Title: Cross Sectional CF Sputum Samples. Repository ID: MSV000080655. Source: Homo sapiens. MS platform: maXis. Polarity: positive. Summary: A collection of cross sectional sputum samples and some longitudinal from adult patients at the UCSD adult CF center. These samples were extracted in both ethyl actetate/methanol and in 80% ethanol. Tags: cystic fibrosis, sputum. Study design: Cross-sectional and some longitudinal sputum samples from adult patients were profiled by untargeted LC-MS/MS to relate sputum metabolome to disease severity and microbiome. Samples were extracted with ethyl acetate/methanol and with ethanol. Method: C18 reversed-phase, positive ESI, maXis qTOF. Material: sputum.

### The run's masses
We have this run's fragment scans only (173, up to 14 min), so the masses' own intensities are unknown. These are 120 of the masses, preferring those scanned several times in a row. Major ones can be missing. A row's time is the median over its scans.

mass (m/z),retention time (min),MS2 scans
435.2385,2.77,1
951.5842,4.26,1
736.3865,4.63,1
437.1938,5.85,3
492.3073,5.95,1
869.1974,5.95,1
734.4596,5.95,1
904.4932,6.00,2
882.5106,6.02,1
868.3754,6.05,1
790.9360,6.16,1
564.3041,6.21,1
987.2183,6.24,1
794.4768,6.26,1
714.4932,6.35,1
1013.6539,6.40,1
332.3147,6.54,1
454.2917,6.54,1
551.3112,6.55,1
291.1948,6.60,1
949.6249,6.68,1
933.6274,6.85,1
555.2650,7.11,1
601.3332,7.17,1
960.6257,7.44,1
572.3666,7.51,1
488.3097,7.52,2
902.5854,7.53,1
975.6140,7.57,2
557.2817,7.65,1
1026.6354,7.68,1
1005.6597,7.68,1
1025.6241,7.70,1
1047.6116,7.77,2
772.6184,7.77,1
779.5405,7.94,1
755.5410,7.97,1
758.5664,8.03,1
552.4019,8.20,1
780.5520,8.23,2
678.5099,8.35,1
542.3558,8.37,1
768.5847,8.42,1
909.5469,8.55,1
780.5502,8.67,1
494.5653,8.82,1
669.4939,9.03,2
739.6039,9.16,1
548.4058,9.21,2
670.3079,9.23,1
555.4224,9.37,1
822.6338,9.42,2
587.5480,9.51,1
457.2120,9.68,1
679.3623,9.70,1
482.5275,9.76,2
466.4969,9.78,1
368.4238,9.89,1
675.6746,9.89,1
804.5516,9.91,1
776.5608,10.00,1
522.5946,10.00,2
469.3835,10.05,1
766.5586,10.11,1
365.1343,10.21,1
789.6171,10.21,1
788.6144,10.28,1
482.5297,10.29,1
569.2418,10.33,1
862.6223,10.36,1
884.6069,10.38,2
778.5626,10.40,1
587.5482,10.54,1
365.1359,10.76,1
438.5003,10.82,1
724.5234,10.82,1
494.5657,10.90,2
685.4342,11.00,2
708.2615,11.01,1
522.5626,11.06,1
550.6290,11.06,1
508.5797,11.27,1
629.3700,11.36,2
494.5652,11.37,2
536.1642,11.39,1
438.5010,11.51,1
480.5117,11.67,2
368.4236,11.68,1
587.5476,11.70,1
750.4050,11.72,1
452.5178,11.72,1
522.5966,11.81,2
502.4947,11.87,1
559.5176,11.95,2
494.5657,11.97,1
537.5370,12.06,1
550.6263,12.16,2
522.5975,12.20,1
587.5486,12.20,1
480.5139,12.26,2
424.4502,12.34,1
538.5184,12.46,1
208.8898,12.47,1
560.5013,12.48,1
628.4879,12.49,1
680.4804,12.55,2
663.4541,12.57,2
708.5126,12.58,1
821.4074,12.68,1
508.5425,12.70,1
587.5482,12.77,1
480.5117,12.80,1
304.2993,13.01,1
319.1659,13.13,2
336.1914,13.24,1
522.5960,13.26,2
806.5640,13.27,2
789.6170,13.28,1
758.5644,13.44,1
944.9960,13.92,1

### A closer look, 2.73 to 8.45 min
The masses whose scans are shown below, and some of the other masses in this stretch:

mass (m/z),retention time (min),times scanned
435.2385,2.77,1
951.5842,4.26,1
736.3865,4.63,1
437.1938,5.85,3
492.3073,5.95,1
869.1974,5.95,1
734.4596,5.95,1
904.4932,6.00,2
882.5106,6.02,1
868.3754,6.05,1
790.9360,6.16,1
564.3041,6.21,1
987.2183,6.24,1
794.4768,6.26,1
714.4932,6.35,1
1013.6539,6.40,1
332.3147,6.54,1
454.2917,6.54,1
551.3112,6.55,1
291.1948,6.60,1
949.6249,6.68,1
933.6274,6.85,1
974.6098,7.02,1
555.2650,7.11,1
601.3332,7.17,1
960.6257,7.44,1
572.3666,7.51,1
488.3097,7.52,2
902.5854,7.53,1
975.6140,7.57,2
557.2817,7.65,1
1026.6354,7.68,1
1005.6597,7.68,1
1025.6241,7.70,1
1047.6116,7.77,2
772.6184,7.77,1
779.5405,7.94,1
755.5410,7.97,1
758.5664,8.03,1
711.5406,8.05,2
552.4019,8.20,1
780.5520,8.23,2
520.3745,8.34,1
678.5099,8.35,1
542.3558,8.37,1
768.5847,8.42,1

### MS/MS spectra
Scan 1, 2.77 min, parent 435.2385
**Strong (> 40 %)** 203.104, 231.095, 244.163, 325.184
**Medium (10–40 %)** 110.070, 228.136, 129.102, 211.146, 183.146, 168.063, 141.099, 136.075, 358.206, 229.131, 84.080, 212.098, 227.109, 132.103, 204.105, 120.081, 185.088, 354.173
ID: Fragments with one fitting formula: 120.081 C8H10N+, 84.080 C5H10N+. Often a marker: 120.081 (phenylalanine immonium), 84.080 (lysine or pipecolate immonium); isomers are possible.

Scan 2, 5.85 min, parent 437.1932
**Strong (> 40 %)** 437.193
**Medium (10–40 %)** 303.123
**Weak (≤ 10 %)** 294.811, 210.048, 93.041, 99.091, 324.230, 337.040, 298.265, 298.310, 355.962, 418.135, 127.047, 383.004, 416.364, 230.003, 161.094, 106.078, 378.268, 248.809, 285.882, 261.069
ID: Ion formula probably C24H30NaO6+.

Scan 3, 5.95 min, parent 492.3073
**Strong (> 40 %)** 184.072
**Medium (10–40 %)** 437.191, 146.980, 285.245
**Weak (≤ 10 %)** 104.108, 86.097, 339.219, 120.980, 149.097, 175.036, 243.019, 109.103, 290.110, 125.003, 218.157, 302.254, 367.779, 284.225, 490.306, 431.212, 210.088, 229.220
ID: Ion formula probably C24H47NO7P+. Confidence 0.75. Class: Glycerophospholipids.
Peak formulas, by exact mass: 86.097 = C5H12N+; 149.097 = C10H13O+; 175.036 = C3H12O6P+; 210.088 = C7H17NO4P+

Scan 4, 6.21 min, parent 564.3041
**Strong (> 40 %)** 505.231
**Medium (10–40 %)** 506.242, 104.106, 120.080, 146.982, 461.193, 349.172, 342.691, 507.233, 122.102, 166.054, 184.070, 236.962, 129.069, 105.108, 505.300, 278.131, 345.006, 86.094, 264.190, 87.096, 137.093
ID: Tentatively the lipid LPC 20:5 (C28H48NO7P, [M+Na]+). Confidence 0.58.
Peak formulas, by exact mass: 104.106 = C5H14NO+; 120.080 = C8H10N+; 129.069 = C10H9+; 137.093 = C7H14NaO+; 146.982 = C2H5NaO4P+; 505.231 = C25H39NaO7P+; 506.242 = C25H40NaO7P+•; 507.233 = C24H39NNaO7P+•

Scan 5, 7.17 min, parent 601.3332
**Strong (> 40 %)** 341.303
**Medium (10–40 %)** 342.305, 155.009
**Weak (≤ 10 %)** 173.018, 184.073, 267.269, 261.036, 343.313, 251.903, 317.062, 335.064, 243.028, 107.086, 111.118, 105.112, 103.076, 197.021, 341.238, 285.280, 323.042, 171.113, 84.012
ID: Probably LPI 18:0, C27H53O12P, as [M+H]+. Confidence 0.74.
Peak formulas, by exact mass: 103.076 = C5H11O2+; 107.086 = C8H11+; 111.118 = C8H15+; 155.009 = C3H8O5P+; 197.021 = C5H10O6P+; 261.036 = C6H14O9P+; 267.269 = C18H35O+; 285.280 = C18H37O2+; 317.062 = C9H18O10P+; 341.303 = C21H41O3+

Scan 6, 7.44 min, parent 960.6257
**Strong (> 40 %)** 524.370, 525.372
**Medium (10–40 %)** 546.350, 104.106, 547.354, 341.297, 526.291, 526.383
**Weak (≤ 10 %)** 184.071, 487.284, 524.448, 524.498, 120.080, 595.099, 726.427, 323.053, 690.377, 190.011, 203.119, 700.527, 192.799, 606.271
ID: Fragments with one fitting formula: 120.080 C8H10N+.

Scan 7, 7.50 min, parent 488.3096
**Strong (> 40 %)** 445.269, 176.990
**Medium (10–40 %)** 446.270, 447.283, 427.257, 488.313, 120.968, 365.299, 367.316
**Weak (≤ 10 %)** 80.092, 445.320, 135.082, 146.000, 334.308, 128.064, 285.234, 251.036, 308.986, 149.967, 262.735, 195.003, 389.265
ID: Tentatively the lipid LPE O-18:1 (C23H48NO6P, [M+Na]+). Confidence 0.62.
Peak formulas, by exact mass: 120.968 = C2H2O4P+; 146.000 = C4H5NO3P+; 195.003 = C3H9NaO6P+; 367.316 = C21H44NaO3+; 427.257 = C21H41NaO5P+; 445.269 = C21H43NaO6P+; 447.283 = C21H45NaO6P+; 488.313 = precursor

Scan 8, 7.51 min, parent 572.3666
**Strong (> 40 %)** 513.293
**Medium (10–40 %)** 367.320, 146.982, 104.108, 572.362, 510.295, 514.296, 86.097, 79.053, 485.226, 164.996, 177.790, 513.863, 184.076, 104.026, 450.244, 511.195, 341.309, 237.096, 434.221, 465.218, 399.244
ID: The ion is C28H56NNaO7P+. Confidence 0.94. Class: Glycerophospholipids.
Peak formulas, by exact mass: 79.053 = C6H7+; 86.097 = C5H12N+; 146.982 = C2H5NaO4P+; 513.293 = C25H47NaO7P+; 572.362 = precursor

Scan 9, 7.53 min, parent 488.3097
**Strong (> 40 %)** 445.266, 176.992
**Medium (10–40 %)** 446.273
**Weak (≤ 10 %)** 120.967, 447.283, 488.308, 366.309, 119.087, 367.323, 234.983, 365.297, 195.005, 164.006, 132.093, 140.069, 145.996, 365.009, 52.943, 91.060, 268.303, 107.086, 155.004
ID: Tentatively the lipid LPE O-18:1 (C23H48NO6P, [M+Na]+). Confidence 0.67.
Peak formulas, by exact mass: 107.086 = C8H11+; 140.069 = C5H11NNaO2+; 176.992 = C3H7NaO5P+; 445.266 = C21H43NaO6P+; 447.283 = C21H45NaO6P+; 488.308 = precursor

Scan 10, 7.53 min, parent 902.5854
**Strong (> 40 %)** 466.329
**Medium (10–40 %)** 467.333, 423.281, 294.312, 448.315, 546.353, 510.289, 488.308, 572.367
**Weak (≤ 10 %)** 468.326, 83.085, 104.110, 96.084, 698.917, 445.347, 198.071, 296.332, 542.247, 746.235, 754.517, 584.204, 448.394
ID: Fragments with one fitting formula: 83.085 C6H11+.

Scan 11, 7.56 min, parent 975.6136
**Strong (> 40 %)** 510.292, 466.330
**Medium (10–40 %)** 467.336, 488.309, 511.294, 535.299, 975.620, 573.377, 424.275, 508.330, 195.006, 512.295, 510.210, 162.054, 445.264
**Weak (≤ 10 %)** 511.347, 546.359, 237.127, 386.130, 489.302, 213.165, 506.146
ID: Ion formula probably C53H87N2O14+. Confidence 0.55.
Candidates for C53H83NO14 [M+NH4]+, with the chance of each: 001, RAD, COC1CC2CCC(C)C(O)(O2)C(=O)C(=O)N2CCCCC2C(=O)OC(C(C)CC2CCC(OCCO)C(OC)C2)CC(=O)C(C)C=C(C)C(O)C(OC)C(=O)C(C)CC(C)C=CC=CC=C1C: 10%; not listed: 90%
Peak formulas, by exact mass: 162.054 = C9H8NO2+; 213.165 = C16H21+; 237.127 = C17H17O+; 386.130 = C13H24NO12+; 466.330 = C30H44NO3+; 506.146 = C27H24NO9+; 510.210 = C28H32NO8+; 510.292 = C23H44NO11+; 511.347 = C25H51O10+; 512.295 = C37H38NO+; 546.359 = C35H48NO4+; 975.620 = precursor

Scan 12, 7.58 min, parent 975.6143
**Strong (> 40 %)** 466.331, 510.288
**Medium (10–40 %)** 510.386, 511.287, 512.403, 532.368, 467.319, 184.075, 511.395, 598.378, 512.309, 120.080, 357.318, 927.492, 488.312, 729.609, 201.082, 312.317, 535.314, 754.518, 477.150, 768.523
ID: Ion formula probably C53H87N2O14+. Confidence 0.55.
Candidates for C53H83NO14 [M+NH4]+, with the chance of each: 001, RAD, COC1CC2CCC(C)C(O)(O2)C(=O)C(=O)N2CCCCC2C(=O)OC(C(C)CC2CCC(OCCO)C(OC)C2)CC(=O)C(C)C=C(C)C(O)C(OC)C(=O)C(C)CC(C)C=CC=CC=C1C: 24%; not listed: 76%
Peak formulas, by exact mass: 120.080 = C8H10N+; 357.318 = C25H41O+; 466.331 = C30H44NO3+; 467.319 = C23H47O9+; 512.403 = C37H52O+•; 768.523 = C42H74NO11+

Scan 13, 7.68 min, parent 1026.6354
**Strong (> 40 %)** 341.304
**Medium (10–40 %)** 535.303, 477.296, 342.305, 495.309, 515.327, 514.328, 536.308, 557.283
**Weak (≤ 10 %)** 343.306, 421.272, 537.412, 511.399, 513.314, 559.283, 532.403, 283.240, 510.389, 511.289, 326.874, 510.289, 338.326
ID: Ion formula probably C54H92NO17+. Confidence 0.50.
Peak formulas, by exact mass: 283.240 = C21H31+; 341.304 = C21H41O3+; 421.272 = C28H37O3+; 495.309 = C31H43O5+; 510.289 = C23H44NO11+; 511.289 = C27H43O9+; 511.399 = C30H55O6+; 513.314 = C38H41O+

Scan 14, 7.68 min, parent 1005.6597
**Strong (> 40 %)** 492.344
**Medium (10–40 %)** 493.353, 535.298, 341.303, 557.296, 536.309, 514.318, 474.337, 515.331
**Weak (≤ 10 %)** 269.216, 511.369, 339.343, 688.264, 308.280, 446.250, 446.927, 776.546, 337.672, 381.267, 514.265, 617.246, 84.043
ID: Ion formula probably C50H100N2NaO12P2+. Another ion of the same compound would help confirm this. Confidence 0.56.
Peak formulas, by exact mass: 84.043 = C4H6NO+; 341.303 = C21H41O3+

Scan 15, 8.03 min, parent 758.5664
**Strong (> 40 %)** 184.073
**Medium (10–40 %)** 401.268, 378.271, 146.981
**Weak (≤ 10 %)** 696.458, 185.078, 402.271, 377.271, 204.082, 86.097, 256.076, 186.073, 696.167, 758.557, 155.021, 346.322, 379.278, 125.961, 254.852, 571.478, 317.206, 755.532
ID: [M+H]+ of PC 34:2, C42H80NO8P. Confidence 0.98.
Peak formulas, by exact mass: 86.097 = C5H12N+

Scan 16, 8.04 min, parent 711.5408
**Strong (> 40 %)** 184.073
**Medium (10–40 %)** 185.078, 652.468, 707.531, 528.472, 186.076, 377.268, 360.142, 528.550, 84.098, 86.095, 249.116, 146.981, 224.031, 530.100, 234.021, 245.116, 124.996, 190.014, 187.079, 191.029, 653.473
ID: Ion formula probably C40H76N2O6P+.

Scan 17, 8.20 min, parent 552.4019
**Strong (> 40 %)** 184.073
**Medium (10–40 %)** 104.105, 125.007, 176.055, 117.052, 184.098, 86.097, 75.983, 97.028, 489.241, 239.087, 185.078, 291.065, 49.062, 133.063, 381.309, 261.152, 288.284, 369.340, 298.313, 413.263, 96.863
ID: Ion C28H59NO7P+, likely [M+H]+ of C28H58NO7P; structure open.

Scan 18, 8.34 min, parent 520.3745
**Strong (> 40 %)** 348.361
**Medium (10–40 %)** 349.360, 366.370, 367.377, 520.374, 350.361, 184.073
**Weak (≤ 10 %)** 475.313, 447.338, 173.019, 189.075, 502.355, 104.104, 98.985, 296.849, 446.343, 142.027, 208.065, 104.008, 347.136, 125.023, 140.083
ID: Tentatively the lipid LPE O-22:2 (C27H54NO6P, [M+H]+). This scan alone may not settle the call. Confidence 0.68.
Peak formulas, by exact mass: 98.985 = H4O4P+; 125.023 = C6H5O3+; 142.027 = C2H9NO4P+; 348.361 = C24H46N+; 366.370 = C24H48NO+; 520.374 = precursor

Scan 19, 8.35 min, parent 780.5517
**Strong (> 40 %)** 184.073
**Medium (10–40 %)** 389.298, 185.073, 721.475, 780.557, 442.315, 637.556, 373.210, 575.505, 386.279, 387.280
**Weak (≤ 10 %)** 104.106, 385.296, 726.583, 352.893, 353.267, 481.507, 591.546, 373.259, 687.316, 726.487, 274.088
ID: Probably PC 36:5, C44H78NO8P, as [M+H]+. Confidence 0.75.
Peak formulas, by exact mass: 274.088 = C18H12NO2+; 353.267 = C21H37O4+; 385.296 = C22H41O5+; 386.279 = C21H41NO3P+; 575.505 = C37H67O4+; 637.556 = C43H73O3+; 780.557 = precursor

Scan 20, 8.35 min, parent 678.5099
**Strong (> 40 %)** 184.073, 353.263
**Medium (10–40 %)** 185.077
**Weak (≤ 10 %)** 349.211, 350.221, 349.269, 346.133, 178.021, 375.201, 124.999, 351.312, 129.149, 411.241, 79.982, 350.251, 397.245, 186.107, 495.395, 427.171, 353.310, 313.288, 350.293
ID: Lipid: PC 28:0 (C36H72NO8P, [M+H]+).
Peak formulas, by exact mass: 313.288 = C23H37+

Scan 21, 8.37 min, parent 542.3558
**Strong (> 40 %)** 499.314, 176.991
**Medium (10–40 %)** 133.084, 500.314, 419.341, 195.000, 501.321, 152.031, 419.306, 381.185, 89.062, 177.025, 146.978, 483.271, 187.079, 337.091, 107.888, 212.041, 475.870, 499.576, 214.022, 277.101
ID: Elutes with scan 18, and together they fit one molecule, C27H54NO6P, as [M+H]+ there and [M+Na]+ here. The ion is then C27H54NNaO6P+.

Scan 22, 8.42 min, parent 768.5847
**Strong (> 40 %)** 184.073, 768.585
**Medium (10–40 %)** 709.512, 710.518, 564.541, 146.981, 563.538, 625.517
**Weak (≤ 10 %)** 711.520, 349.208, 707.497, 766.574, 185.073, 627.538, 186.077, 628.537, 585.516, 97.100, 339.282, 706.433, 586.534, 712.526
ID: Neutral losses: C3H9N to 709.512. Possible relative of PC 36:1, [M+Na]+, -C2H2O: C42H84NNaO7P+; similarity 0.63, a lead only.

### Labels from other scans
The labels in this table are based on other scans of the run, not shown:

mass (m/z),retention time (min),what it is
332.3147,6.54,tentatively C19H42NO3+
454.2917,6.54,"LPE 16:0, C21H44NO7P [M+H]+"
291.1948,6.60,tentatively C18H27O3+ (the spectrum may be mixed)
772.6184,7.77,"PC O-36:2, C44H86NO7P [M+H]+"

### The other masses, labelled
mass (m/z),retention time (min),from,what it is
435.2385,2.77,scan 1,no label
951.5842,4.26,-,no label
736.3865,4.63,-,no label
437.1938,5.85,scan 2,tentatively C24H30NaO6+
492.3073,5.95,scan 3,tentatively C24H47NO7P+
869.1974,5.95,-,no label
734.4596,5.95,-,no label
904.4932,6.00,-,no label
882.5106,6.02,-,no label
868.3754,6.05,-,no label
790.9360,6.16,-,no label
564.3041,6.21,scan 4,"tentatively LPC 20:5, C28H48NO7P [M+Na]+"
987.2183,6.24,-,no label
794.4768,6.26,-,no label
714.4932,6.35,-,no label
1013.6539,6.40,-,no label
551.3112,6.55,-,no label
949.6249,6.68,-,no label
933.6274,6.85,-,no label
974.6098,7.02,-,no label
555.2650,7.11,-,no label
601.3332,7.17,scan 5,"likely LPI 18:0, C27H53O12P [M+H]+"
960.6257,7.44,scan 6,no label
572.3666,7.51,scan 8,C28H56NNaO7P+
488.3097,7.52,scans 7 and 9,"tentatively LPE O-18:1, C23H48NO6P [M+Na]+"
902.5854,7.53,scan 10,no label
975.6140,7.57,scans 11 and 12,tentatively C53H87N2O14+
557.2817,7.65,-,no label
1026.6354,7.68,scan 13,tentatively C54H92NO17+
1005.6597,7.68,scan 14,tentatively C50H100N2NaO12P2+
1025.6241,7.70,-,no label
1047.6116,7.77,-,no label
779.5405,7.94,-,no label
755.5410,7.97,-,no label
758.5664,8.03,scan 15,"PC 34:2, C42H80NO8P [M+H]+"
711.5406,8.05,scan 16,tentatively C40H76N2O6P+
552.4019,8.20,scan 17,probably C28H58NO7P [M+H]+
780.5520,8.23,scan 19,"likely PC 36:5, C44H78NO8P [M+H]+"
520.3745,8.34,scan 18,"tentatively LPE O-22:2, C27H54NO6P [M+H]+"
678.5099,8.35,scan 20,"PC 28:0, C36H72NO8P [M+H]+"
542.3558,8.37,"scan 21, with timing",probably [M+Na]+ of the molecule that gives 520.3745 (tentatively LPE O-22:2)
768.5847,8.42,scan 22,no label

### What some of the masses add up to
- At 8.34 min, 2 masses probably come from one molecule, tentatively LPE O-22:2 (C27H54NO6P): 520.3745 [M+H]+ and 542.3558 [M+Na]+.